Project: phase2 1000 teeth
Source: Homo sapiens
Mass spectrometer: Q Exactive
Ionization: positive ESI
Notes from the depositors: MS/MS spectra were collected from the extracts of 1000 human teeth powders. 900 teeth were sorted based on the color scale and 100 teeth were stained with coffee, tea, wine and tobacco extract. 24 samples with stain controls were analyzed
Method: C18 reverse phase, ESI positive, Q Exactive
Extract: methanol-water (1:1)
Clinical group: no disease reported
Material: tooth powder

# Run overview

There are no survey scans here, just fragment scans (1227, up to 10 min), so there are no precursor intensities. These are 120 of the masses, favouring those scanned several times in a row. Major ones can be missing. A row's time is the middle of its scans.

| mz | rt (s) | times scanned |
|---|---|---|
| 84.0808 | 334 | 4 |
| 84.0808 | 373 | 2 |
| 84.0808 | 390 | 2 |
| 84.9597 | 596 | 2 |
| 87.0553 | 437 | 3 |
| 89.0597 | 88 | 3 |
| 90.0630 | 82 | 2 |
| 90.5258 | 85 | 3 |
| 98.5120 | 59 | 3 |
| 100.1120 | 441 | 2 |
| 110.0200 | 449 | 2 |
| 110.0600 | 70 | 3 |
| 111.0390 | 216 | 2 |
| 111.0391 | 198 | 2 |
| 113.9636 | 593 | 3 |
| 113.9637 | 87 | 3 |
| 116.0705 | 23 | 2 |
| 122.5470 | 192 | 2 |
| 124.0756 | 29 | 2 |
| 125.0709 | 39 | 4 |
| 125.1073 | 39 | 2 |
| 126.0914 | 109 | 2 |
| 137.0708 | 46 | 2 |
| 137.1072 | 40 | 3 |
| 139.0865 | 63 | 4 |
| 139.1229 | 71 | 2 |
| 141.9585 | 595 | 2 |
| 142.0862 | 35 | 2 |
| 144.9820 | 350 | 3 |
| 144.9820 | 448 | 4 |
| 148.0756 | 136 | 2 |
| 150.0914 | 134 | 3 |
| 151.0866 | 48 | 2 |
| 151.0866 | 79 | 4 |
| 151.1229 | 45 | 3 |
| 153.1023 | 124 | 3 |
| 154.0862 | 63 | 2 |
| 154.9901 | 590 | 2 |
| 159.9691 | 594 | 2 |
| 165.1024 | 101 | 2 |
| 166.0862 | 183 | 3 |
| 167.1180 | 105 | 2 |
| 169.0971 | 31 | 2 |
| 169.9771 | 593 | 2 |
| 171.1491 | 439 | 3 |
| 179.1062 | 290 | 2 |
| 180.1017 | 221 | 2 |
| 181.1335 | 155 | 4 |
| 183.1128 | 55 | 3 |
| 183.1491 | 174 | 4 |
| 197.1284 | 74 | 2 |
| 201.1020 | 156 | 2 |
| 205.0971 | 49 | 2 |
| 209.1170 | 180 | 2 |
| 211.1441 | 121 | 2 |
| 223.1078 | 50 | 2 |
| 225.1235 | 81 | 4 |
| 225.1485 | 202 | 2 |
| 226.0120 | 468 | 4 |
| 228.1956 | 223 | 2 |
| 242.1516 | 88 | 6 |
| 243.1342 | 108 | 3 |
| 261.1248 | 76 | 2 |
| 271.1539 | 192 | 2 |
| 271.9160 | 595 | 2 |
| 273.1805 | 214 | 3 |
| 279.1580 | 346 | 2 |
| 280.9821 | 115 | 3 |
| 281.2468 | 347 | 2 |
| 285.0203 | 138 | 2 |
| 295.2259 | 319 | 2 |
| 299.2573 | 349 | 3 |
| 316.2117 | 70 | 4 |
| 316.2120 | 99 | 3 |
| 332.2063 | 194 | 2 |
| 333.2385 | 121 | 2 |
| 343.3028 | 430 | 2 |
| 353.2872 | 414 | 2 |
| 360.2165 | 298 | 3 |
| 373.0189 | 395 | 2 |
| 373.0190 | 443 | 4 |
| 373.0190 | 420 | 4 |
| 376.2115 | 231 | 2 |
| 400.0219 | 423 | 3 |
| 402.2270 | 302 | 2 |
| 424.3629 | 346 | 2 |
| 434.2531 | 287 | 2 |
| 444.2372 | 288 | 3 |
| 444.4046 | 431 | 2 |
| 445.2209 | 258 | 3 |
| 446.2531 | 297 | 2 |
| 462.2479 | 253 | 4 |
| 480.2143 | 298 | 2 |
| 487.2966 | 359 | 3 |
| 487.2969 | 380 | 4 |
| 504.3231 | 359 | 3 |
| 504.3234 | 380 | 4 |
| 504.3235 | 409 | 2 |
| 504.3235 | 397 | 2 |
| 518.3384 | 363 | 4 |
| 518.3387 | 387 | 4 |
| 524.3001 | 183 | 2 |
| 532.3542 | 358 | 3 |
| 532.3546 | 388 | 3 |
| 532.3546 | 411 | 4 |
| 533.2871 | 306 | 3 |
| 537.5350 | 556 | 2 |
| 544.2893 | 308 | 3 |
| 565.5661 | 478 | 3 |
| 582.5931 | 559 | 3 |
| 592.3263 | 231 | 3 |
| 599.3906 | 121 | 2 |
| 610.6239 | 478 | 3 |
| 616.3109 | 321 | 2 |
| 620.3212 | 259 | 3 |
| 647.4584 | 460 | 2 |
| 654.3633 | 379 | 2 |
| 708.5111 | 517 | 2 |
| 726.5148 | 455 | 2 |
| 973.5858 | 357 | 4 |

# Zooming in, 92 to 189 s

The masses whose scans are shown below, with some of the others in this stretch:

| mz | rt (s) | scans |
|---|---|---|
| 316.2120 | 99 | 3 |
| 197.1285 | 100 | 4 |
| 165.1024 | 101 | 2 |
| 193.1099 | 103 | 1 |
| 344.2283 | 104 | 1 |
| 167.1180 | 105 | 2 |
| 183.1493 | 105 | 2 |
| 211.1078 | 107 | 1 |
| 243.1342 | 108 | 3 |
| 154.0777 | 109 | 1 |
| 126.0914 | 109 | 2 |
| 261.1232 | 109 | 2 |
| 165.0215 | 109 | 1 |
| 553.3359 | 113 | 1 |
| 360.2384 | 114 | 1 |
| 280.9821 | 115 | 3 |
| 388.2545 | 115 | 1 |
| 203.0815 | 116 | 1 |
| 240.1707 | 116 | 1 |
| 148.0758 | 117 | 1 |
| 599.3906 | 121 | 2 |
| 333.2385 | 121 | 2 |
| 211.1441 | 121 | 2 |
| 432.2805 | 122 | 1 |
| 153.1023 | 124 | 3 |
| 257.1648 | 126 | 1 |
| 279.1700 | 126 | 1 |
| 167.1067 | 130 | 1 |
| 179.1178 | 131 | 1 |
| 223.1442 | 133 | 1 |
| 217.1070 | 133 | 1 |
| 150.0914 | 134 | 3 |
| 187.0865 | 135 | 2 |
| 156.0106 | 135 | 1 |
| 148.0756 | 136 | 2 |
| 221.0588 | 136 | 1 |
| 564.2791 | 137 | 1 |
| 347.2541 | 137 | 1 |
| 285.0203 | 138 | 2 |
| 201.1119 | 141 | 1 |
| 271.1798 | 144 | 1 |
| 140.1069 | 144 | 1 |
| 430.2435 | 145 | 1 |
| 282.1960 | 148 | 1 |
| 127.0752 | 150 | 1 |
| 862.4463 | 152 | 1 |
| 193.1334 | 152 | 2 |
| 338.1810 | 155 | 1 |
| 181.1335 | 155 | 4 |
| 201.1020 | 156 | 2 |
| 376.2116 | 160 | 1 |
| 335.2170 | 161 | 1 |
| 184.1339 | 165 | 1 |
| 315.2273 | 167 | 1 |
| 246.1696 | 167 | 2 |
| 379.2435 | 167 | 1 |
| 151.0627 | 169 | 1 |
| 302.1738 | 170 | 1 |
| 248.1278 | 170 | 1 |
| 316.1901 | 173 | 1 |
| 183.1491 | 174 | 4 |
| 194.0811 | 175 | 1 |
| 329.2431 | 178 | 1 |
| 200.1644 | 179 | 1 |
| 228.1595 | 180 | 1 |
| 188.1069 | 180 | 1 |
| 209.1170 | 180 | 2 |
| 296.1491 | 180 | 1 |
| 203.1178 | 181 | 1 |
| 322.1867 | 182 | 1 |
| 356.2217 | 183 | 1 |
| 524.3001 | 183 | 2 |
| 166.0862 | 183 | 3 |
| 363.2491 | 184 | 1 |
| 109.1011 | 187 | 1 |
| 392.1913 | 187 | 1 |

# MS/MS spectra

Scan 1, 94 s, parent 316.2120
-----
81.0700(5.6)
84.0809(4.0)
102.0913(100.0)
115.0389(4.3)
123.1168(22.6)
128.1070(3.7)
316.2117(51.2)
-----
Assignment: Ion C16H30NO5+, likely [M+H]+ of C16H29NO5; structure open. Estimated probability 0.91. Likely class: Fatty Acyls.
Possible structures for C16H29NO5 [M+H]+ (probability): 0.11 COC(=O)CCC(=O)OCCN1C(C)(C)CC(O)CC1(C)C; 0.03 CC1(C)CC(OC(=O)CCCC(=O)O)CC(C)(C)N1CCO (in silico); 0.03 COC(=O)CCC(=O)OC1CC(C)(C)N(CCO)C(C)(C)C1 (in silico); 0.83 none of these

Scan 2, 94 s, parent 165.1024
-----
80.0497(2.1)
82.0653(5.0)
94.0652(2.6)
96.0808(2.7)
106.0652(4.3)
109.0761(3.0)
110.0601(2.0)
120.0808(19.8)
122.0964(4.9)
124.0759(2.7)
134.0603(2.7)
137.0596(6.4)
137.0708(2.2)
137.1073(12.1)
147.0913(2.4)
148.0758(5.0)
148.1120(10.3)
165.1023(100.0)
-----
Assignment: Ion formula C9H13N2O+; adduct and structure open. Estimated probability 0.93.

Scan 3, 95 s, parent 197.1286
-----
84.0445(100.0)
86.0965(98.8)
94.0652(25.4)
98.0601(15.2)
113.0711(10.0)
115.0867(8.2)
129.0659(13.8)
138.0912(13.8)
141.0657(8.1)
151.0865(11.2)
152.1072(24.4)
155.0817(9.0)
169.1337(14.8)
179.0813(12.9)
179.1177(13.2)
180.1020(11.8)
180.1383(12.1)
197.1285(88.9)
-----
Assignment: Ion formula C10H17N2O2+; adduct and structure open. Estimated probability 0.98.

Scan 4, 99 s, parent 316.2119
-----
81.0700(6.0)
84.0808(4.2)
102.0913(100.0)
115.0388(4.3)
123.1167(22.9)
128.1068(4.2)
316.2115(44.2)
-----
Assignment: Ion C16H30NO5+, likely [M+H]+ of C16H29NO5; structure open. Estimated probability 0.91. Likely class: Fatty Acyls.
Possible structures for C16H29NO5 [M+H]+ (probability): 0.11 COC(=O)CCC(=O)OCCN1C(C)(C)CC(O)CC1(C)C; 0.03 CC1(C)CC(OC(=O)CCCC(=O)O)CC(C)(C)N1CCO (in silico); 0.03 COC(=O)CCC(=O)OC1CC(C)(C)N(CCO)C(C)(C)C1 (in silico); 0.83 none of these

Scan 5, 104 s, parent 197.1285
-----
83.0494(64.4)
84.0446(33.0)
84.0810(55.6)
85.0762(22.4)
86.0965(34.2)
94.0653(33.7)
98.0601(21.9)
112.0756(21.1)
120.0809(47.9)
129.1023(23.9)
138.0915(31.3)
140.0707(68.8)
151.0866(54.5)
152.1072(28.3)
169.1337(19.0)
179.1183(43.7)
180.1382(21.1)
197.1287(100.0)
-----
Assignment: Ion formula C10H17N2O2+; adduct and structure open. Estimated probability 0.98.

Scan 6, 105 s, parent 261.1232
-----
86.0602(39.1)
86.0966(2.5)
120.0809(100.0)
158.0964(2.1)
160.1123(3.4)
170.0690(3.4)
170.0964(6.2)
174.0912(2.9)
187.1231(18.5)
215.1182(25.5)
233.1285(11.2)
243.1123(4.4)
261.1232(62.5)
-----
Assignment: Tentative: cyclo(-L-Phe-D-6-Hyp) (C14H16N2O3, [M+H]+), C12(O)CCCN1C(=O)C(Cc1ccccc1)NC2=O, or a close isomer. Class: Carboxylic acids and derivatives.

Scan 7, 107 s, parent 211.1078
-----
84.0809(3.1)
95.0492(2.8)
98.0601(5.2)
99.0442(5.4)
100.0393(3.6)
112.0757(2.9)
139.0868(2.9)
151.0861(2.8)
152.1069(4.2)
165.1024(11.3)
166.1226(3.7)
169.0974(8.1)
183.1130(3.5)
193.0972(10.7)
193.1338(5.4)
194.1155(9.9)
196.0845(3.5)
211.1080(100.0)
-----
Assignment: Ion formula C10H15N2O3+; adduct and structure open. Estimated probability 0.94.

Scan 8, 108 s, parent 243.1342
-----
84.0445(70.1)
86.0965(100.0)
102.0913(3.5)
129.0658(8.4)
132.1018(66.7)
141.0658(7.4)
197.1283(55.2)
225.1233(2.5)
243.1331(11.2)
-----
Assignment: Ion formula C11H19N2O4+; adduct and structure open. Estimated probability 1.00.

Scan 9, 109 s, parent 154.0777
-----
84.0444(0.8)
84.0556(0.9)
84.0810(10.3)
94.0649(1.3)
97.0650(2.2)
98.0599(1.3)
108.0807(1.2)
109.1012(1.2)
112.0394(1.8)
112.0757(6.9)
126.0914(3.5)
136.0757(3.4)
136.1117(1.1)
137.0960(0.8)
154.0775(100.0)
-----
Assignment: No confident match or formula.

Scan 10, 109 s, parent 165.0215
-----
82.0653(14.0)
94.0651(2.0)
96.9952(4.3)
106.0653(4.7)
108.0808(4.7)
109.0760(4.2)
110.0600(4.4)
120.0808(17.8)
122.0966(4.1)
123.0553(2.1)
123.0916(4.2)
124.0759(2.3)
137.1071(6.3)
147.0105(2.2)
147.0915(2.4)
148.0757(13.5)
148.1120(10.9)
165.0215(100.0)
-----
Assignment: Mass differences fit H2O to 147.0105.

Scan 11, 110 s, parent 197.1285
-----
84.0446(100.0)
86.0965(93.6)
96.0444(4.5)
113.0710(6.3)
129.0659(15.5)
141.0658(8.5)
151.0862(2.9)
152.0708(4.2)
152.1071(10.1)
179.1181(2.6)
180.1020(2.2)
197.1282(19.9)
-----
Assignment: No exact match. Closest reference: a known compound, C=CC=CC(=O)NCCCCCN ([M+H]+ 183.1492), shifted by +13.9793 (+O -H2). Formula C10H16N2O2, [M+H]+. Most simply CH2 oxidized to a carbonyl, position undetermined. The formula is firmer than the structure.

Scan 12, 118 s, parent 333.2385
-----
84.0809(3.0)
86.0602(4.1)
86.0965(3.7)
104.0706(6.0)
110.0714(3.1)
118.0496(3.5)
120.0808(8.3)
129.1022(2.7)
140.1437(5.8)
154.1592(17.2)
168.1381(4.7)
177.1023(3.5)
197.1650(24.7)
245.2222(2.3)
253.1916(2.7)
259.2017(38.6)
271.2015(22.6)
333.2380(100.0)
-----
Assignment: Ion C16H33N2O5+, likely [M+H]+ of C16H32N2O5; structure open. Estimated probability 0.91. Likely class: Carboxylic acids and derivatives.

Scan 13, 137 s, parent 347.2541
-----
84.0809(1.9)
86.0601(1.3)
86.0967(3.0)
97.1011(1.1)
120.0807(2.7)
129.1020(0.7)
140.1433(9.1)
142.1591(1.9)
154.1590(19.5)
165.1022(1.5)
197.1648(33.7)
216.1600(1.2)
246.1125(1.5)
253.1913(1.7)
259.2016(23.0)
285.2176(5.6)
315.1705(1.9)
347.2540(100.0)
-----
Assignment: Best ion formula, uncertain: C17H35N2O5+. A better scan would help confirm this. Estimated probability 0.74.

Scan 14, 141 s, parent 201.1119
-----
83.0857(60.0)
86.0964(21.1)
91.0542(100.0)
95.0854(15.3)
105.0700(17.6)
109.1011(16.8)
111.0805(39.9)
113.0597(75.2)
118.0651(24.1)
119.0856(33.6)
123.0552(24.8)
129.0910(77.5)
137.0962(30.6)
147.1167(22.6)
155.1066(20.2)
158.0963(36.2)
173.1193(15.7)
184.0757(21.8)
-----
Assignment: Mass differences fit CH2O2 to 155.1066, CH2O2 + H2O to 137.0962. Low-mass fragments fit 158.0963 C11H12N+, 129.0910 C7H13O2+, 113.0597 C6H9O2+, 111.0805 C7H11O+, 83.0857 C6H11+.

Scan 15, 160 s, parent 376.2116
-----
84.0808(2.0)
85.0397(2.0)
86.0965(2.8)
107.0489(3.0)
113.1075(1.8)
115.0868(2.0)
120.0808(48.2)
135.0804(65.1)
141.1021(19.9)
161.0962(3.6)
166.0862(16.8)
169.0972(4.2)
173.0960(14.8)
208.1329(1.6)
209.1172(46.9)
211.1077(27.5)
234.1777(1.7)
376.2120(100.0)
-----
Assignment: [M+H]+ of C21H29NO5, probably CC(C)(c1ccc(OCC(O)CN)cc1)c1ccc(OCC(O)CO)cc1. A better scan would help confirm this. Estimated probability 0.74.
Possible structures for C21H29NO5 [M+H]+ (probability): 0.74 CC(C)(c1ccc(OCC(O)CN)cc1)c1ccc(OCC(O)CO)cc1; 0.26 none of these

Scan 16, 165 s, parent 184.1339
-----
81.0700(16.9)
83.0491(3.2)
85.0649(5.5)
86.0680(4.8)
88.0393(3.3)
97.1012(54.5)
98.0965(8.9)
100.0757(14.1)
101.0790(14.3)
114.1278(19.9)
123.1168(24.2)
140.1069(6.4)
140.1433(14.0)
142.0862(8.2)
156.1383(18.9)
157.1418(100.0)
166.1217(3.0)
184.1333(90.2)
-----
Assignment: Mass differences fit CO to 156.1383, CO2 to 140.1433. Ion C10H18NO2+, likely [M+H]+ of C10H17NO2; structure open. Estimated probability 0.82.

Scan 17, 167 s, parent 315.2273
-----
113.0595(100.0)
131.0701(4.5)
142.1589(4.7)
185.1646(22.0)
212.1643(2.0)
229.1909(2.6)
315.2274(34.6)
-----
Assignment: Ion C16H31N2O4+, likely [M+H]+ of C16H30N2O4; structure open. Estimated probability 0.95.

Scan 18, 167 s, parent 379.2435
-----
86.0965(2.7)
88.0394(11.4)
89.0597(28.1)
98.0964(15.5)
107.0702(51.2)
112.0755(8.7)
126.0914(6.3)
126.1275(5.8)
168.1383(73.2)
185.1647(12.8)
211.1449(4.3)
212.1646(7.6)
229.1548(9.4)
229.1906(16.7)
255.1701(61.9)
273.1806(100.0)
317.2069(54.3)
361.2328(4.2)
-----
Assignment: Ion C17H35N2O7+, likely [M+H]+ of C17H34N2O7; structure open. Estimated probability 0.95. Likely class: Carboxylic acids and derivatives.

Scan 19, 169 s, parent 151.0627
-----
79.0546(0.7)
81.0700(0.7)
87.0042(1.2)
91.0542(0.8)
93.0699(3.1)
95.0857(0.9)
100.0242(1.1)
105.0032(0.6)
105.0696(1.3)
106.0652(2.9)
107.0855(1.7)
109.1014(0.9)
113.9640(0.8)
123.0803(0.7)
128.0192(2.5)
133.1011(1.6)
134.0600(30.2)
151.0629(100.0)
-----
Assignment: Low-mass fragments fit 106.0652 C7H8N+, 93.0699 C7H9+.

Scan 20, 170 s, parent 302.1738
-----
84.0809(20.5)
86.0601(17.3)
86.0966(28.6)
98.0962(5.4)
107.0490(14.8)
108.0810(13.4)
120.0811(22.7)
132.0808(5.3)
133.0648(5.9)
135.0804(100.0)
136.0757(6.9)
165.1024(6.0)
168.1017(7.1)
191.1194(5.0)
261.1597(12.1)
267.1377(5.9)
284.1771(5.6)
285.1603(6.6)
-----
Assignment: Low-mass fragments fit 135.0804 C9H11O+, 120.0811 C8H10N+, 86.0966 C5H12N+, 86.0601 C4H8NO+, 84.0809 C5H10N+. Tentative formulas, best first: C18H24NO3+, score 0.25.

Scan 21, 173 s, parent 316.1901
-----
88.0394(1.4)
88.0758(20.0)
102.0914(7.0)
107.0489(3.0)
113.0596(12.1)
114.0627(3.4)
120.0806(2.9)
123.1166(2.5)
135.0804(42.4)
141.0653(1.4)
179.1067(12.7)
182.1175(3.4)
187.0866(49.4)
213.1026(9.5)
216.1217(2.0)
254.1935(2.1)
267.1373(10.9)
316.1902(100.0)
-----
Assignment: Ion C19H26NO3+, likely [M+H]+ of C19H25NO3; structure open. A better scan would help confirm this. Estimated probability 0.85.
Possible structures for C19H25NO3 [M+H]+ (probability): 0.17 CNCC(O)COc1ccc(C(C)(C)c2ccc(O)cc2)cc1 (in silico); 0.83 none of these

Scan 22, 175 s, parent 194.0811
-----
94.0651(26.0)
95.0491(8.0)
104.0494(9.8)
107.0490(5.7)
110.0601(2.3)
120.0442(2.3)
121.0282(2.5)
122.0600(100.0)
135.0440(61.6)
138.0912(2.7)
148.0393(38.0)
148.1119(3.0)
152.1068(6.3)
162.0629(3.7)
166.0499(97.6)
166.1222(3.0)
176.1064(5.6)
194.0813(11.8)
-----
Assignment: Ion C10H12NO3+, likely [M+H]+ of C10H11NO3; structure open. Estimated probability 0.91. Likely class: Benzene and substituted derivatives.

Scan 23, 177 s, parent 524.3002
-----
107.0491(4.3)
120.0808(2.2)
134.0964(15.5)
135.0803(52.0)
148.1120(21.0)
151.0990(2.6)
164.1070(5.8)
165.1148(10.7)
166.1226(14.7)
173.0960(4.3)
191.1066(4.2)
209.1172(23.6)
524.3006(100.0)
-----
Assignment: Best ion formula, uncertain: C31H42NO6+. Estimated probability 0.51.

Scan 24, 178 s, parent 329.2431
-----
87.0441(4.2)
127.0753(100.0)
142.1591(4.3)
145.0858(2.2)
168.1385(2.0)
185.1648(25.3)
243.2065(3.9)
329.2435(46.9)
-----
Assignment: Best ion formula, uncertain: C17H33N2O4+. Estimated probability 0.85.

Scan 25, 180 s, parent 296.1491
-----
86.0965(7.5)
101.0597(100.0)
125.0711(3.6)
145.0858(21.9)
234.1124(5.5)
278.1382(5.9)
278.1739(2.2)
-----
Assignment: Ion formula C15H22NO5+; adduct and structure open. Estimated probability 0.99.

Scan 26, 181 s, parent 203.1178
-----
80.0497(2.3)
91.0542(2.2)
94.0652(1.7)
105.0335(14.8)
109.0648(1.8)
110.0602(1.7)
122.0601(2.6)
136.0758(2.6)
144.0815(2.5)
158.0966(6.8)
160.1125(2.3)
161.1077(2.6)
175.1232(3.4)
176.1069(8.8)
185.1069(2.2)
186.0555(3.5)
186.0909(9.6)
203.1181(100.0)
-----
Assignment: Ion formula C12H15N2O+; adduct and structure open. Estimated probability 0.98.

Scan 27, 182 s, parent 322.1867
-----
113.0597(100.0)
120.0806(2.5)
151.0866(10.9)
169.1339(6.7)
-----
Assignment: Best ion formula, uncertain: C14H28NO7+. Another ion of the same compound would help confirm this. Estimated probability 0.88.

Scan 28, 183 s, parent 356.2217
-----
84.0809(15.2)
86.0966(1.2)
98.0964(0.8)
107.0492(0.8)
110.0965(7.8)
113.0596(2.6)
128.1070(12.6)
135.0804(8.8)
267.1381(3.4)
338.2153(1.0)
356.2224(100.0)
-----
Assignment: Ion formula C22H30NO3+; adduct and structure open. Estimated probability 0.99. Likely class: Benzene and substituted derivatives.

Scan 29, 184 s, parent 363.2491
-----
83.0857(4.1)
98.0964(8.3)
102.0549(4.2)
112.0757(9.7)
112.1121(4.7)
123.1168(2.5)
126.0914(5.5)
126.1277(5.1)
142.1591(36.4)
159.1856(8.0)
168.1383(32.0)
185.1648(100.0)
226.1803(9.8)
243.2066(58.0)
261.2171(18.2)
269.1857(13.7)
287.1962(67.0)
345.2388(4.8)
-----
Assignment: Ion C17H35N2O6+, likely [M+H]+ of C17H34N2O6; structure open. Estimated probability 0.98.
Possible structures for C17H34N2O6 [M+H]+ (probability): 0.15 O=C(NCCCCCCCCCNC(=O)OCCCO)OCCCO (in silico); 0.85 none of these

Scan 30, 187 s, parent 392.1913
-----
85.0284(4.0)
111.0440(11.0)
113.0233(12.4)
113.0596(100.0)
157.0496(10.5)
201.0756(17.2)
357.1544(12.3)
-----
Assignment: Ion C17H30NO9+, likely [M+NH4]+ of C17H26O9; structure open. Estimated probability 0.98. Likely class: Carboxylic acids and derivatives.

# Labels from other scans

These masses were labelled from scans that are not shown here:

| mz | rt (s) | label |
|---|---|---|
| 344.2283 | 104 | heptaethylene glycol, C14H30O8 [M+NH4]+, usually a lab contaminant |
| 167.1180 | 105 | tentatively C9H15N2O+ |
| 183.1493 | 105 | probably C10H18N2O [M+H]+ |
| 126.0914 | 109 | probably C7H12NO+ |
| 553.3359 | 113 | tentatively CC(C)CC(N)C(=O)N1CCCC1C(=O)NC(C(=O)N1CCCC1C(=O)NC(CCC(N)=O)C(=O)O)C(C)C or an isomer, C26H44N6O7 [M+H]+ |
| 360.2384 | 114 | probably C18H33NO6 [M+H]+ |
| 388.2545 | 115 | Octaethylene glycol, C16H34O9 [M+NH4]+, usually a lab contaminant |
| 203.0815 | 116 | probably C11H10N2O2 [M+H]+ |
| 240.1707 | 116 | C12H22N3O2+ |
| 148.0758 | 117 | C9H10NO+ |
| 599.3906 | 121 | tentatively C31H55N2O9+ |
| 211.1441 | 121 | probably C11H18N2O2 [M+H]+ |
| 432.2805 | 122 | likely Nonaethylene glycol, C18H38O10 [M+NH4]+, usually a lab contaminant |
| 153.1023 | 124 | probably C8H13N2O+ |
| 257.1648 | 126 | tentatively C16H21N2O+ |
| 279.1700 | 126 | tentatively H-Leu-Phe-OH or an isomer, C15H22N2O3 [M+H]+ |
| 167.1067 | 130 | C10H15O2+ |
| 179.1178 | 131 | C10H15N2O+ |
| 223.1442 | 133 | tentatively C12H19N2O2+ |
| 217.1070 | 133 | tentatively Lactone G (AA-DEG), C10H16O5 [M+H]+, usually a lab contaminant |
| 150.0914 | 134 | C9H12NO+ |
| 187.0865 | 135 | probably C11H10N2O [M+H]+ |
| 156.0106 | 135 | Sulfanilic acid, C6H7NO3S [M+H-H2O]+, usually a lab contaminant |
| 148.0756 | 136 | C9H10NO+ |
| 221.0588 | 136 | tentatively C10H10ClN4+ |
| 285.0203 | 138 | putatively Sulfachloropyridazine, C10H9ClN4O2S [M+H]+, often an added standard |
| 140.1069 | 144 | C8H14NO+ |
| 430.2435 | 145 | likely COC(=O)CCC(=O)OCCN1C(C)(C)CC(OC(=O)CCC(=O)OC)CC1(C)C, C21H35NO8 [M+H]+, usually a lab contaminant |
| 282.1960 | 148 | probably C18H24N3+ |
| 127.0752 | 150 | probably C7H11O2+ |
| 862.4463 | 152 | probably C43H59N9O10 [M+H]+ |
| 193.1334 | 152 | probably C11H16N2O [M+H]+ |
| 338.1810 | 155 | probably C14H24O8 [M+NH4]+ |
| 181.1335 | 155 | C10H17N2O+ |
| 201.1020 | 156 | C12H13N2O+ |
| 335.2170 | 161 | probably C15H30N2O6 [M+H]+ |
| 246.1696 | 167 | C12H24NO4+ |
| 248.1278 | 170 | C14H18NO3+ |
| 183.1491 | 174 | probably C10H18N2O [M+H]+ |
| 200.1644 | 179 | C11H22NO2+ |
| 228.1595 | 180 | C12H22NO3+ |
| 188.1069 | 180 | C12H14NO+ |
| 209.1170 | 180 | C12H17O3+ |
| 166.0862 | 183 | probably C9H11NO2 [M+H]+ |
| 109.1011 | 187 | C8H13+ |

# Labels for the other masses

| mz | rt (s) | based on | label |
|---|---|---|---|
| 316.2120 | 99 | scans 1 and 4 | probably C16H29NO5 [M+H]+ |
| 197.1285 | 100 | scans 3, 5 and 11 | probably C10H16N2O2 [M+H]+ |
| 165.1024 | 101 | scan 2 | C9H13N2O+ |
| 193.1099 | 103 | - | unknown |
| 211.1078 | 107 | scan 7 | C10H15N2O3+ |
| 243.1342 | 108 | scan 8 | C11H19N2O4+ |
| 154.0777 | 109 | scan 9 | unknown |
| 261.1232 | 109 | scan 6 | tentatively cyclo(-L-Phe-D-6-Hyp) or an isomer, C14H16N2O3 [M+H]+ |
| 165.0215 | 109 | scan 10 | unknown |
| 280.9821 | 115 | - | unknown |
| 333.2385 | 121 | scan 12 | probably C16H32N2O5 [M+H]+ |
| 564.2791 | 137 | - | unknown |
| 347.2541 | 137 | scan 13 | tentatively C17H35N2O5+ |
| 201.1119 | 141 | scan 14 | unknown |
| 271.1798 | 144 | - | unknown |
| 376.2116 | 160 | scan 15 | likely CC(C)(c1ccc(OCC(O)CN)cc1)c1ccc(OCC(O)CO)cc1, C21H29NO5 [M+H]+, usually a lab contaminant |
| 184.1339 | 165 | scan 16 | probably C10H17NO2 [M+H]+ |
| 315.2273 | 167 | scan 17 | probably C16H30N2O4 [M+H]+ |
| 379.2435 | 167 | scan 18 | probably C17H34N2O7 [M+H]+ |
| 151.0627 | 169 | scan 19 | unknown |
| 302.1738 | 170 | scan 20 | unknown |
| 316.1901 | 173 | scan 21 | probably C19H25NO3 [M+H]+ |
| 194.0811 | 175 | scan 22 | probably C10H11NO3 [M+H]+ |
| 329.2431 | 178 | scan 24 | tentatively C17H33N2O4+ |
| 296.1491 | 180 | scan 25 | C15H22NO5+ |
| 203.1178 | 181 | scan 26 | C12H15N2O+ |
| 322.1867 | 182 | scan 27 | tentatively C14H28NO7+ |
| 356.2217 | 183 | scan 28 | C22H30NO3+ |
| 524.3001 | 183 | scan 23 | tentatively C31H42NO6+ |
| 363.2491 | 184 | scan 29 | probably C17H34N2O6 [M+H]+ |
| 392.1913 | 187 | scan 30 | probably C17H26O9 [M+NH4]+ |